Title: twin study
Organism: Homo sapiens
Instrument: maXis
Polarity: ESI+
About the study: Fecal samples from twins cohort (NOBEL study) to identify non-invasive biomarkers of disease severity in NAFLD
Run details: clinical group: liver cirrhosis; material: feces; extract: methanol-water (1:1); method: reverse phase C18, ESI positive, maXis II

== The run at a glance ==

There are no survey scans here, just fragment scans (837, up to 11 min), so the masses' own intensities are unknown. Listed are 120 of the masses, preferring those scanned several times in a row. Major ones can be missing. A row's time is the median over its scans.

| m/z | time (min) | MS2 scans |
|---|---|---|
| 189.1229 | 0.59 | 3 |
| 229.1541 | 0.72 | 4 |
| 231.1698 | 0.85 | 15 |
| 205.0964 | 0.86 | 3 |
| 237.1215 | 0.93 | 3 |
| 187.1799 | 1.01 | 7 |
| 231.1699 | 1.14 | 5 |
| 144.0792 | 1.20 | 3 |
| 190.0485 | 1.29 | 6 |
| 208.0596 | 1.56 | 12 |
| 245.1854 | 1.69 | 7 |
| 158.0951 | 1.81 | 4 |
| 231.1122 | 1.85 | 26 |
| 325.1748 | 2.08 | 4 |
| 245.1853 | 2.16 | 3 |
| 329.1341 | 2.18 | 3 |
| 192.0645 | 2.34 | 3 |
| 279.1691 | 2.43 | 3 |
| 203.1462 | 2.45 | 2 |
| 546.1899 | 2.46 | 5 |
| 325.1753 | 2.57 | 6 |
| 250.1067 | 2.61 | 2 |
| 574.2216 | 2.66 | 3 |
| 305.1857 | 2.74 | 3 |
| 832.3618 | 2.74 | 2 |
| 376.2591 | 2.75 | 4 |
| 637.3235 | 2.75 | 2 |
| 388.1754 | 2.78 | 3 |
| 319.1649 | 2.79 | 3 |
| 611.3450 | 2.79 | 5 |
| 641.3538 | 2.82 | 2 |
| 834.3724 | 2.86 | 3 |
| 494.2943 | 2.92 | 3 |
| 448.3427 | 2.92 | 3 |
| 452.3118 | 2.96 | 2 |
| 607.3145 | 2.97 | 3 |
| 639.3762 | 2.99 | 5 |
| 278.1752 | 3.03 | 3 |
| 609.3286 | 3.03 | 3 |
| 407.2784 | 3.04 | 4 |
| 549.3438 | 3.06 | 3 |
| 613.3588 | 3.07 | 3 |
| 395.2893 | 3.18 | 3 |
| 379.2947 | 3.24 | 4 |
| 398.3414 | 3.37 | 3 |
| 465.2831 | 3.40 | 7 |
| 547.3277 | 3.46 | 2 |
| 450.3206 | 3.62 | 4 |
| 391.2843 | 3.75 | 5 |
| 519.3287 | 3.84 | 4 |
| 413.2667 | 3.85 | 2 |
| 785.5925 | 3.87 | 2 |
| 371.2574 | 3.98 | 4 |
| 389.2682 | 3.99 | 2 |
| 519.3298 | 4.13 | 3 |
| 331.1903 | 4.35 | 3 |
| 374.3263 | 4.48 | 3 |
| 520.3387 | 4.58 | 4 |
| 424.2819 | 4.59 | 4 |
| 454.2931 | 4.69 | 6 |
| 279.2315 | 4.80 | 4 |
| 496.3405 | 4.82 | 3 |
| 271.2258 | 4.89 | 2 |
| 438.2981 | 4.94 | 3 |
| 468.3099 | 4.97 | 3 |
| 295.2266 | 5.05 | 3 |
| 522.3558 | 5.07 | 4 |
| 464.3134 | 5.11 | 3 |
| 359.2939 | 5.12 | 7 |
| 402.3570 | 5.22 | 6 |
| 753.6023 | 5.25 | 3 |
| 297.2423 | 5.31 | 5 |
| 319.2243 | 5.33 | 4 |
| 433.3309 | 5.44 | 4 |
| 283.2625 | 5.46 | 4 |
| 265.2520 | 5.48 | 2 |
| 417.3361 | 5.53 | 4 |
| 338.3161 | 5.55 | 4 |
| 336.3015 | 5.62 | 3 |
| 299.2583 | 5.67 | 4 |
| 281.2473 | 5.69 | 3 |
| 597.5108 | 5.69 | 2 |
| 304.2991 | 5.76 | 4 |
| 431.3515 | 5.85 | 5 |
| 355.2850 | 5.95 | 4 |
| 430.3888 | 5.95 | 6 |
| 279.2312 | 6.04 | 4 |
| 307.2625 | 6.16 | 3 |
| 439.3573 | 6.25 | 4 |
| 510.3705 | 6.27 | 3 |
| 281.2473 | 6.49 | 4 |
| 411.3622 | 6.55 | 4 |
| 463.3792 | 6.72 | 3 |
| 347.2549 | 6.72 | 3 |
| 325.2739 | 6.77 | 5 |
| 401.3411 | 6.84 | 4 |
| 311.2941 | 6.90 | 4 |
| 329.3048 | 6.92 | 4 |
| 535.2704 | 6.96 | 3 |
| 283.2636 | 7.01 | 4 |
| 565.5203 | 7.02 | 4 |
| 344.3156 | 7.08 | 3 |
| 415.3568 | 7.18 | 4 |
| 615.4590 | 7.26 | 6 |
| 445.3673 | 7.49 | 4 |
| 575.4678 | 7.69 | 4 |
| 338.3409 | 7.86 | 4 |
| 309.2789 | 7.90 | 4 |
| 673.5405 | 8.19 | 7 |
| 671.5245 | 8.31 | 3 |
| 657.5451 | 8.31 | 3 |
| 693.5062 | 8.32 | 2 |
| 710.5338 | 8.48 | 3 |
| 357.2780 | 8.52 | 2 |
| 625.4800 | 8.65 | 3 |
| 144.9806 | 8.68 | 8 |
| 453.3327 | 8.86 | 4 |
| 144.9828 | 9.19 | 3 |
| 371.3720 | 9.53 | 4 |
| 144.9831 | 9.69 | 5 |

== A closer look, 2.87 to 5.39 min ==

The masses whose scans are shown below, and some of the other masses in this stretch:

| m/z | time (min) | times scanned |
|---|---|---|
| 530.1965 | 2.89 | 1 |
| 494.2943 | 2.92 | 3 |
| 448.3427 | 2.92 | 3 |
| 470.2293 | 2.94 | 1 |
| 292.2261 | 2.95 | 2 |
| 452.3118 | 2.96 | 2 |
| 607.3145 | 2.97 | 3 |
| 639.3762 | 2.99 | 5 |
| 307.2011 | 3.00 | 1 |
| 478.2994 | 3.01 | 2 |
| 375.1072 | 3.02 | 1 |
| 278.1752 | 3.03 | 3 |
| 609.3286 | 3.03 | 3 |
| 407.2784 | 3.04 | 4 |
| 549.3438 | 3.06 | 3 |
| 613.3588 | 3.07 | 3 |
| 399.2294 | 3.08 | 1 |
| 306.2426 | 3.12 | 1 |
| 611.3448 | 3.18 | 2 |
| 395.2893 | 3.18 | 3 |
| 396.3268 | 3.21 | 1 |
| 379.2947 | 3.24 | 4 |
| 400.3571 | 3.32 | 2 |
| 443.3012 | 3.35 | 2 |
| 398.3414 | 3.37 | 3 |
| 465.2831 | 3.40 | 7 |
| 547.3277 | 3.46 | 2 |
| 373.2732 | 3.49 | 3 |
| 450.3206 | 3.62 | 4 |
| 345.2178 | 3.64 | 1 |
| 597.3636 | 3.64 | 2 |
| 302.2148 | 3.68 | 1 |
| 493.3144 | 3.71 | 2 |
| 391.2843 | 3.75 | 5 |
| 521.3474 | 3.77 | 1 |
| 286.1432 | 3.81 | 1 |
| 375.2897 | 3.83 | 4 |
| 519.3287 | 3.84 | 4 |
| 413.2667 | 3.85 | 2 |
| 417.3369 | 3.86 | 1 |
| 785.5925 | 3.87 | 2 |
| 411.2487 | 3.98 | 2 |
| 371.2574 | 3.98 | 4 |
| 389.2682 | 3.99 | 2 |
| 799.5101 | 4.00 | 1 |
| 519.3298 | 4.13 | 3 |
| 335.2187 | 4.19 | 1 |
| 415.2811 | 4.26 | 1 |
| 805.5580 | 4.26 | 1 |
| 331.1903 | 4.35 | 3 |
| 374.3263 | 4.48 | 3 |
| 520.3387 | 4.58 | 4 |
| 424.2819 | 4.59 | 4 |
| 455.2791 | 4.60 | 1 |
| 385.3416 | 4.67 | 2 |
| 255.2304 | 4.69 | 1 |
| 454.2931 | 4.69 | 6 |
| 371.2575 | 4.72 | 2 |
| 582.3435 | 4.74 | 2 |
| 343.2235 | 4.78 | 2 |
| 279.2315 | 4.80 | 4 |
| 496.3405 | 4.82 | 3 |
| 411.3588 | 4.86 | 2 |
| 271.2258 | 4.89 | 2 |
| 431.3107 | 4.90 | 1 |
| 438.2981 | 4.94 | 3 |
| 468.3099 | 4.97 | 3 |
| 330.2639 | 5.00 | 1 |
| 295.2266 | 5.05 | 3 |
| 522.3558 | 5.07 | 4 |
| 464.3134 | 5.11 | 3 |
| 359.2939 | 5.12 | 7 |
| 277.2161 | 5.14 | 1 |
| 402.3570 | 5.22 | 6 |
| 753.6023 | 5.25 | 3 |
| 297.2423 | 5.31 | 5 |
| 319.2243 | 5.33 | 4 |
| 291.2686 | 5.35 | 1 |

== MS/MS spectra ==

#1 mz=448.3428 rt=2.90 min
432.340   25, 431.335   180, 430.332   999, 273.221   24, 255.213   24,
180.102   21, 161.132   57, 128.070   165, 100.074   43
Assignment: Composition C27H46NO4+; not identified further. Confidence 1.00.
Peak formulas, by exact mass:
  430.332 = C27H44NO3+ loss of H2O
  161.132 = C12H17+
  128.070 = C6H10NO2+

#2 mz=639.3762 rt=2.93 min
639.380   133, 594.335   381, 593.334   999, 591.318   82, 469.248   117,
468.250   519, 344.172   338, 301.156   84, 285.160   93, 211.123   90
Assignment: Ion C35H51N4O7+, likely [M+H]+ of C35H50N4O7; structure open. Confidence 0.90. Likely class: Tetrapyrroles and derivatives.
Peak formulas, by exact mass:
  639.380 = precursor
  593.334 = C33H45N4O6+ loss of C2H6O
  591.318 = C33H43N4O6+
  468.250 = C26H34N3O5+
  285.160 = C17H21N2O2+
  211.123 = C14H15N2+

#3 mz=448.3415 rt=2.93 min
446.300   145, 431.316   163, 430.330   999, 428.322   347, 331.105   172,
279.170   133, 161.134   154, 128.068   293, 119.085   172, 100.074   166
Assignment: Composition C27H46NO4+; not identified further. Some main peaks are unassigned, so the spectrum may be mixed.

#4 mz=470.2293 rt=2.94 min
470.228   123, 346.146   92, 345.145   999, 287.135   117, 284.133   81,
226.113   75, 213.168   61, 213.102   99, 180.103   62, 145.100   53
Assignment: By mass alone: 145.100 C11H13+.

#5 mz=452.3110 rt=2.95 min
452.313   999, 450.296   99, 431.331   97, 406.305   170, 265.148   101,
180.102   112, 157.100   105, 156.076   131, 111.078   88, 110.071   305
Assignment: Ion formula probably C24H42N3O5+.

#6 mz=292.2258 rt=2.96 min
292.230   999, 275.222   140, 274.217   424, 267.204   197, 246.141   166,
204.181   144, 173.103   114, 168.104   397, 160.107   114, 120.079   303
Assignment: No confident match or formula.

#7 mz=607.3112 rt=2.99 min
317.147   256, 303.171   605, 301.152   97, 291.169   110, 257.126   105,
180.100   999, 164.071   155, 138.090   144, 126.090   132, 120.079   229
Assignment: Ion formula probably C33H43N4O7+. Confidence 0.53.
Peak formulas, by exact mass:
  317.147 = C17H21N2O4+
  303.171 = C17H23N2O3+
  301.152 = C17H21N2O3+
  291.169 = C16H23N2O3+
  257.126 = C12H19NO5+•
  138.090 = C8H12NO+
  126.090 = C7H12NO+
  120.079 = C8H10N+
Structure candidates for C33H42N4O7 [M+H]+, most likely first:
  CCC1C(=Cc2[nH]c(Cc3[nH]c(CC4NC(=O)C(C=CO)=C4C)c(C)c3CCC(=O)O)c(CCC(=O)O)c2C)NC(=O)C1C, p=5%
  C=CC1=C(C)C(Cc2[nH]c(Cc3[nH]c(C=C4NC(=O)C(C)C4CC)c(C)c3CCC(=O)O)c(CCC(=O)O)c2C)N2OC12O, p=3%
  CC=C1C(=O)NC(Cc2[nH]c(Cc3[nH]c(C=C4NC(=O)C(C)C4CC)c(C)c3CCC(=O)O)c(CCC(=O)O)c2C)C1=CO, p=3%
  other, p=89%

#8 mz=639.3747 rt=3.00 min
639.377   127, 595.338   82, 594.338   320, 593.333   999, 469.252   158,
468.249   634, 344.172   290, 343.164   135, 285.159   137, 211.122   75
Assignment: Ion C35H51N4O7+, likely [M+H]+ of C35H50N4O7; structure open. Confidence 0.90.
Peak formulas, by exact mass:
  639.377 = precursor
  593.333 = C33H45N4O6+ loss of C2H6O
  468.249 = C26H34N3O5+
  344.172 = C19H24N2O4+•
  343.164 = C19H23N2O4+
  285.159 = C17H21N2O2+
  211.122 = C14H15N2+

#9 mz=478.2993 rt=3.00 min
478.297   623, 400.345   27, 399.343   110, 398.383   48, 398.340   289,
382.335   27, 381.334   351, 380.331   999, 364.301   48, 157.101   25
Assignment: Ion formula probably C27H44NO4S+. Confidence 0.63.
Peak formulas, by exact mass:
  478.297 = precursor
  398.340 = C27H44NO+ loss of SO3
  380.331 = C27H42N+ loss of H2O4S
  364.301 = C23H42NS+

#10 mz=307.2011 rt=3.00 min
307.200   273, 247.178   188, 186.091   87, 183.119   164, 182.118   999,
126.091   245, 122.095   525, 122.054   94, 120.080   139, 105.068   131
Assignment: Ion C17H27N2O3+, likely [M+H]+ of C17H26N2O3; structure open.

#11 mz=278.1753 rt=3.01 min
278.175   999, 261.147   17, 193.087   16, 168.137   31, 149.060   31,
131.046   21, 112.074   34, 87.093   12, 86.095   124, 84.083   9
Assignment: Ion C16H24NO3+, likely [M+H]+ of C16H23NO3; structure open. Confidence 0.92.
Peak formulas, by exact mass:
  278.175 = precursor
  261.147 = C16H21O3+ loss of NH3
  168.137 = C10H18NO+
  149.060 = C9H9O2+
  112.074 = C6H10NO+
  86.095 = C5H12N+
Structure candidates for C16H23NO3 [M+H]+, most likely first:
  O=C(CCCCc1ccc(O)c(O)c1)N1CCCCC1, p=10%
  other, p=90%

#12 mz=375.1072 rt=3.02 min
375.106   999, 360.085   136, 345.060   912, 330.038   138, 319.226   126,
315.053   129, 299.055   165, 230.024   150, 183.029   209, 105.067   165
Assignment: Ion C19H19O8+, likely [M+H]+ of C19H18O8; structure open.

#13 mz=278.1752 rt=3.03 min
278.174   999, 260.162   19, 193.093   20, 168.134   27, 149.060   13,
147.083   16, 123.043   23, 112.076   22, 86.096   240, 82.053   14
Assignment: Ion C16H24NO3+, likely [M+H]+ of C16H23NO3; structure open. Confidence 0.81.
Peak formulas, by exact mass:
  278.174 = precursor
  149.060 = C9H9O2+
  123.043 = C7H7O2+
  112.076 = C6H10NO+
  86.096 = C5H12N+

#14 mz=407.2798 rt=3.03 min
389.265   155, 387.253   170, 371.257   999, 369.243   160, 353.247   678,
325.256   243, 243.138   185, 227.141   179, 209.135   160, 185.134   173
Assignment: Composition C24H39O5+; not identified further. Confidence 1.00.
Peak formulas, by exact mass:
  389.265 = C24H37O4+ loss of H2O
  371.257 = C24H35O3+ loss of 2 H2O
  353.247 = C24H33O2+ loss of 3 H2O
Structure candidates for C24H38O5 [M+H]+, most likely first:
  3-alpha-7-beta-12-keto, CC(CCC(=O)O)C1CCC2C3C(O)CC4CC(O)CCC4(C)C3CC(=O)C12C, p=6%
  3alpha,12beta-Dihydroxy-11-oxo-5beta-cholan-24-oic Acid, CC(CCC(=O)O)C1CCC2C3CCC4CC(O)CCC4(C)C3C(=O)C(O)C12C, p=4%
  7-Ketodeoxycholic acid, CC(CCC(=O)O)C1CCC2C3C(=O)CC4CC(O)CCC4(C)C3CC(O)C12C, p=4%
  other, p=86%

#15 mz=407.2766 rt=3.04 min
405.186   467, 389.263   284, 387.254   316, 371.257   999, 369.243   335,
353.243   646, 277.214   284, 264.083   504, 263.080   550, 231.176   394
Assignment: Composition C24H39O5+; not identified further. A better scan would help confirm this.

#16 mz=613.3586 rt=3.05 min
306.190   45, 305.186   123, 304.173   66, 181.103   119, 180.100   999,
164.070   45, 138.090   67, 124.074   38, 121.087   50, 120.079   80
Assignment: Ion formula probably C33H49N4O7+. Confidence 0.70.
Peak formulas, by exact mass:
  305.186 = C17H25N2O3+
  304.173 = C14H26NO6+
  180.100 = C10H14NO2+
  164.070 = C9H10NO2+
  138.090 = C8H12NO+

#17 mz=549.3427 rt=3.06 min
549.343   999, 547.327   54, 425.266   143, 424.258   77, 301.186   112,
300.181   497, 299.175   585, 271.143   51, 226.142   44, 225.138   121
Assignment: Ion C32H45N4O4+, likely [M+H]+ of C32H44N4O4; structure open. A better scan would help confirm this. Confidence 0.87.
Peak formulas, by exact mass:
  549.343 = precursor
  425.266 = C27H37O4+
  424.258 = C25H34N3O3+
  300.181 = C18H24N2O2+•
  299.175 = C18H23N2O2+
  271.143 = C16H19N2O2+
  225.138 = C15H17N2+

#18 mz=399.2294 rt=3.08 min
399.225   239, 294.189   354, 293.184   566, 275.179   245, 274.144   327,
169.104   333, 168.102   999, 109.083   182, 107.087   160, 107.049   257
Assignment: Ion C23H31N2O4+, likely [M+H]+ of C23H30N2O4; structure open. A better scan would help confirm this. Confidence 0.72.
Peak formulas, by exact mass:
  399.225 = precursor
  293.184 = C16H25N2O3+
  275.179 = C21H23+
  274.144 = C16H20NO3+
  168.102 = C9H14NO2+
  107.049 = C7H7O+

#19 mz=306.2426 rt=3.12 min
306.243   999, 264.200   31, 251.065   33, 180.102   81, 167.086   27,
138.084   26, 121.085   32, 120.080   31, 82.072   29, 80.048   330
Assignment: Ion formula probably C19H32NO2+.

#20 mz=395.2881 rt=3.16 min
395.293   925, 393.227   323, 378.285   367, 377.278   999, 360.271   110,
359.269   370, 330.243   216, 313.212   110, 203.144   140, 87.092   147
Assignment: Precursor loses H2O to 377.278. Formula candidates: C22H39N2O4+, score 0.76. Top candidate: [M+H]+ of C22H38N2O4. Assuming C22H39N2O4+: fragment formulas: 377.278 C22H37N2O3+, 359.269 C22H35N2O2+, 330.243 C21H32NO2+, 313.212 C16H29N2O4+, 87.092 C4H11N2+.

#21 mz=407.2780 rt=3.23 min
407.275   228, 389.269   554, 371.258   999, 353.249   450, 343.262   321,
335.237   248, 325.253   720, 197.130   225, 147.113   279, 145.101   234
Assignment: Composition C24H39O5+; not identified further. Confidence 1.00.
Peak formulas, by exact mass:
  407.275 = precursor
  389.269 = C24H37O4+ loss of H2O
  371.258 = C24H35O3+ loss of 2 H2O
  343.262 = C23H35O2+ loss of CH2O2 + H2O
  335.237 = C24H31O+
  325.253 = C23H33O+
  197.130 = C15H17+
  145.101 = C11H13+

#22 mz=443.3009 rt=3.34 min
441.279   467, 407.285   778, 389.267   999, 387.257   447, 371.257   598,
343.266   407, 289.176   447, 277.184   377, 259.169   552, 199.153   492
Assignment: Ion formula probably C24H43O7+. Some main peaks are unassigned, so the spectrum may be mixed.

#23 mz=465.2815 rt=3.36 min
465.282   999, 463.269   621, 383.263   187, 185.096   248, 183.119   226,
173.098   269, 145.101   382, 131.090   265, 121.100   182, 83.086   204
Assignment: Ion formula probably C26H41O7+. A better scan would help confirm this.

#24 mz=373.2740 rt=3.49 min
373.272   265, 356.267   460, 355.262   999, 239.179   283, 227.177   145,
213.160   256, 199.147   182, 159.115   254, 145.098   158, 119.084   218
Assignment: Composition C24H37O3+; not identified further. Confidence 1.00.
Peak formulas, by exact mass:
  373.272 = precursor
  355.262 = C24H35O2+ loss of H2O
  239.179 = C18H23+
  227.177 = C17H23+
  199.147 = C15H19+

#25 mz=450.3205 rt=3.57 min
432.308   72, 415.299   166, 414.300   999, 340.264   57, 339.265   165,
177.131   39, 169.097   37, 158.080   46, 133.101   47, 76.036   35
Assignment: [M+H]+ of C26H43NO5: Glycoursodeoxycholic acid, CC(CCC(=O)NCC(=O)O)C1CCC2C3C(O)CC4CC(O)CCC4(C)C3CCC12C, or an isomer much like it. Confidence 0.94.
Peak formulas, by exact mass:
  432.308 = C26H42NO4+ loss of H2O
  414.300 = C26H40NO3+ loss of 2 H2O
  340.264 = C23H34NO+
  339.265 = C24H35O+
  158.080 = C7H12NO3+
  133.101 = C10H13+

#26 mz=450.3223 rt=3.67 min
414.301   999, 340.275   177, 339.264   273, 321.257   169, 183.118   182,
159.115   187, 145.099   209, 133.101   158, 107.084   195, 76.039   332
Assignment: [M+H]+ of C26H43NO5: Glycoursodeoxycholic acid, CC(CCC(=O)NCC(=O)O)C1CCC2C3C(O)CC4CC(O)CCC4(C)C3CCC12C, or an isomer much like it. Confidence 0.96. Likely class: Steroids and steroid derivatives.
Peak formulas, by exact mass:
  414.301 = C26H40NO3+ loss of 2 H2O
  340.275 = C24H36O+•
  321.257 = C24H33+
  133.101 = C10H13+
  107.084 = C8H11+
  76.039 = C2H6NO2+

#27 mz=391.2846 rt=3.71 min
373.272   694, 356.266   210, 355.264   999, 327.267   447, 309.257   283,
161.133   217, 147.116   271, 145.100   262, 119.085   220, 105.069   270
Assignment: C24H38O4, [M+H]+: 12-Ketolithocholic acid or an isomer (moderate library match). CC(CCC(=O)O)C1CCC2C3CCC4CC(O)CCC4(C)C3CC(=O)C12C.
Peak formulas, by exact mass:
  373.272 = C24H37O3+ loss of H2O
  355.264 = C24H35O2+ loss of 2 H2O
  327.267 = C23H35O+ loss of CH2O2 + H2O
  309.257 = C23H33+
  161.133 = C12H17+
  147.116 = C11H15+
  145.100 = C11H13+
  119.085 = C9H11+
  105.069 = C8H9+

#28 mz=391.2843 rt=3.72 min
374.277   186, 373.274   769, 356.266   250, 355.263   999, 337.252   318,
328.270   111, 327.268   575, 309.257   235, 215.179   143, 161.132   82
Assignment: Formula C24H38O4, ion [M+H]+. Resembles 12-Ketolithocholic acid (CC(CCC(=O)O)C1CCC2C3CCC4CC(O)CCC4(C)C3CC(=O)C12C) but not peak for peak; possibly an isomer.
Peak formulas, by exact mass:
  373.274 = C24H37O3+ loss of H2O
  355.263 = C24H35O2+ loss of 2 H2O
  337.252 = C24H33O+ loss of 3 H2O
  327.268 = C23H35O+ loss of CH2O2 + H2O
  309.257 = C23H33+
  215.179 = C16H23+
  161.132 = C12H17+

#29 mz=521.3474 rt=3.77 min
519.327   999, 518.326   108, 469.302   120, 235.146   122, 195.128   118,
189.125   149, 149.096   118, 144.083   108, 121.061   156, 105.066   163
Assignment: By mass alone: 149.096 C10H13O+.

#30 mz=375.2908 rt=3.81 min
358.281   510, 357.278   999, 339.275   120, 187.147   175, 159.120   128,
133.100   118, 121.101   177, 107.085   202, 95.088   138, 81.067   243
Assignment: Composition C24H39O3+; not identified further. Confidence 0.94.
Peak formulas, by exact mass:
  357.278 = C24H37O2+ loss of H2O
  187.147 = C14H19+
  133.100 = C10H13+
  121.101 = C9H13+
  107.085 = C8H11+

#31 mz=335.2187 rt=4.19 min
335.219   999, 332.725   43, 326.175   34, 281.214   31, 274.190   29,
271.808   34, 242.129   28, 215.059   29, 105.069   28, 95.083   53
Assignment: Ion formula probably C18H32NaO4+.

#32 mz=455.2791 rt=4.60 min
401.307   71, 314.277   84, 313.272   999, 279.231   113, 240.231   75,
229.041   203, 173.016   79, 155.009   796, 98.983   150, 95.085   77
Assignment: A weak lead: LPG O-15:1, C21H43O8P, [M+H]+. A better scan would help confirm this. Confidence 0.53.
Peak formulas, by exact mass:
  313.272 = C19H37O3+
  279.231 = C18H31O2+
  155.009 = C3H8O5P+
  98.983 = H4O4P+
  95.085 = C7H11+

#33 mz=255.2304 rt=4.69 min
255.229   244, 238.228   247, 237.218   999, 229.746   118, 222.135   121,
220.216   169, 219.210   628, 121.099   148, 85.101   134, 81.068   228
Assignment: Ion formula probably C16H31O2+.

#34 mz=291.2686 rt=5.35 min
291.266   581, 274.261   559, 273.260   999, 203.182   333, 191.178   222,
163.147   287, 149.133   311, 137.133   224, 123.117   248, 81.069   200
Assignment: Composition C20H35O+; not identified further. A better scan would help confirm this.

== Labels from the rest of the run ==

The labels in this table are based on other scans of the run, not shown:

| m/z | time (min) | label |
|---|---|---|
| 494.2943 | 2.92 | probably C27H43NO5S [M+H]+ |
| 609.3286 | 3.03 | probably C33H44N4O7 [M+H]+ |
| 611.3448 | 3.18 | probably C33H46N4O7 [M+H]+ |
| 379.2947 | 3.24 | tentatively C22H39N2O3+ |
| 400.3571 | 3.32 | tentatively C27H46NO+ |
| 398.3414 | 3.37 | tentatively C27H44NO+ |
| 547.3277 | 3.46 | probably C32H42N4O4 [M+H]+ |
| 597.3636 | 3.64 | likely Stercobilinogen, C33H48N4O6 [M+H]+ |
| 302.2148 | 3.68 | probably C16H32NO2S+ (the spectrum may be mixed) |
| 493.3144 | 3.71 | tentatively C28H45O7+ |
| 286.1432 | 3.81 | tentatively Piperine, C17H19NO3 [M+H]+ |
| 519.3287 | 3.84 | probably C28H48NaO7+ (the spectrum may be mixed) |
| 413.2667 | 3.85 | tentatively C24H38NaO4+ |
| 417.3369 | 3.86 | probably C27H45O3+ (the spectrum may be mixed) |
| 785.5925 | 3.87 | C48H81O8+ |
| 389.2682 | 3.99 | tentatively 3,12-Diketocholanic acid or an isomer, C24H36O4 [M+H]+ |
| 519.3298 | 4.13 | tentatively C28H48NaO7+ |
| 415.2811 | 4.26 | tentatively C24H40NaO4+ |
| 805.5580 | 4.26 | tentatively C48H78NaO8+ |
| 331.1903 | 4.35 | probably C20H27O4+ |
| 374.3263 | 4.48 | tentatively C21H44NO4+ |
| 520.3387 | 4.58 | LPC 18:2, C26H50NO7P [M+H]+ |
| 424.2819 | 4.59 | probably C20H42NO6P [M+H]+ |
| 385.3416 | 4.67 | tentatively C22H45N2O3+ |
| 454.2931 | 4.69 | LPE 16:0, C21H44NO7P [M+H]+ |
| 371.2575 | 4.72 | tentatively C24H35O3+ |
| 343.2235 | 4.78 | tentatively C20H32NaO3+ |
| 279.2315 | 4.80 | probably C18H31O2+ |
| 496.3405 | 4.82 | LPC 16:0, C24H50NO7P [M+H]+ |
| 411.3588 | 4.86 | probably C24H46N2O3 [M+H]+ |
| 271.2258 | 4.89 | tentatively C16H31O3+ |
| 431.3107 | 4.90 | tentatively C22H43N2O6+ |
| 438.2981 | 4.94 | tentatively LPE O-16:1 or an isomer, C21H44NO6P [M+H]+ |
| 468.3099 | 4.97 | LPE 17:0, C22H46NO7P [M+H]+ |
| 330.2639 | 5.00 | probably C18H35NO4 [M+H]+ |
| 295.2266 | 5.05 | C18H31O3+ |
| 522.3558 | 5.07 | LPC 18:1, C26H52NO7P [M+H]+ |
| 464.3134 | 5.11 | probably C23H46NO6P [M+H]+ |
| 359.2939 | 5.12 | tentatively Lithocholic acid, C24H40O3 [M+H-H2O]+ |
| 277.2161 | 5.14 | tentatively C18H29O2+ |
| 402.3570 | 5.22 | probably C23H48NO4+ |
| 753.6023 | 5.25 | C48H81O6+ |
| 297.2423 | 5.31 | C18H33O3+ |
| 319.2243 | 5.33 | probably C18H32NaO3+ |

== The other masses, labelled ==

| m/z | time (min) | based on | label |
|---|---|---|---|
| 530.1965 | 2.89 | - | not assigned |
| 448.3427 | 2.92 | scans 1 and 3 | C27H46NO4+ |
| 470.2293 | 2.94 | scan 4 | not assigned |
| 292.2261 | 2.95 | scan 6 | not assigned |
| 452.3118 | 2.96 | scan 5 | tentatively C24H42N3O5+ |
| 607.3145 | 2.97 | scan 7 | tentatively C33H43N4O7+ |
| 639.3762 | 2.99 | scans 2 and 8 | probably C35H50N4O7 [M+H]+ |
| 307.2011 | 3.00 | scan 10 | probably C17H26N2O3 [M+H]+ |
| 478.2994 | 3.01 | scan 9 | tentatively C27H44NO4S+ |
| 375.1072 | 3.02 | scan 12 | probably C19H18O8 [M+H]+ |
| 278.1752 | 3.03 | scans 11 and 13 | probably C16H23NO3 [M+H]+ |
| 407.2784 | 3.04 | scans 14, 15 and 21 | C24H39O5+ |
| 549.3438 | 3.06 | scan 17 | probably C32H44N4O4 [M+H]+ |
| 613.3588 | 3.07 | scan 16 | tentatively C33H49N4O7+ |
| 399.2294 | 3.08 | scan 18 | probably C23H30N2O4 [M+H]+ |
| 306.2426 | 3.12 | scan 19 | tentatively C19H32NO2+ |
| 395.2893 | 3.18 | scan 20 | not assigned |
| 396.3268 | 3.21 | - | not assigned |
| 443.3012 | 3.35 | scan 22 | tentatively C24H43O7+ (the spectrum may be mixed) |
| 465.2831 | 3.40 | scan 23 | tentatively C26H41O7+ |
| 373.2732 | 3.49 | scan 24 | C24H37O3+ |
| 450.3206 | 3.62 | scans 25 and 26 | Glycoursodeoxycholic acid or an isomer, C26H43NO5 [M+H]+ |
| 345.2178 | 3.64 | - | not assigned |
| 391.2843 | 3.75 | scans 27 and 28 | tentatively 12-Ketolithocholic acid or an isomer, C24H38O4 [M+H]+ |
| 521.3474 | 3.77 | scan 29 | not assigned |
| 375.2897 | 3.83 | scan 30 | C24H39O3+ |
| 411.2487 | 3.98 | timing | probably [M+Na]+ of the molecule that gives 389.2682 (tentatively 3,12-Diketocholanic acid or an isomer) |
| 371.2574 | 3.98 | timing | probably [M+H-H2O]+ of the molecule that gives 389.2682 (tentatively 3,12-Diketocholanic acid or an isomer) |
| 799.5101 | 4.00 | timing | probably [2M+Na]+ of the molecule that gives 389.2682 (tentatively 3,12-Diketocholanic acid or an isomer) |
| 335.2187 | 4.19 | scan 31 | tentatively C18H32NaO4+ |
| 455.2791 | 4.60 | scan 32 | tentatively LPG O-15:1, C21H43O8P [M+H]+ |
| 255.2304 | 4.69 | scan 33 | tentatively C16H31O2+ |
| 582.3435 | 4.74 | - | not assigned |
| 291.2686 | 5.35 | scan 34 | probably C20H35O+ |

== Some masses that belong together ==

- At 3.99 min, 4 masses probably come from one molecule, tentatively 3,12-Diketocholanic acid or an isomer (C24H36O4): 389.2682 [M+H]+, 411.2487 [M+Na]+, 371.2574 [M+H-H2O]+ and 799.5101 [2M+Na]+.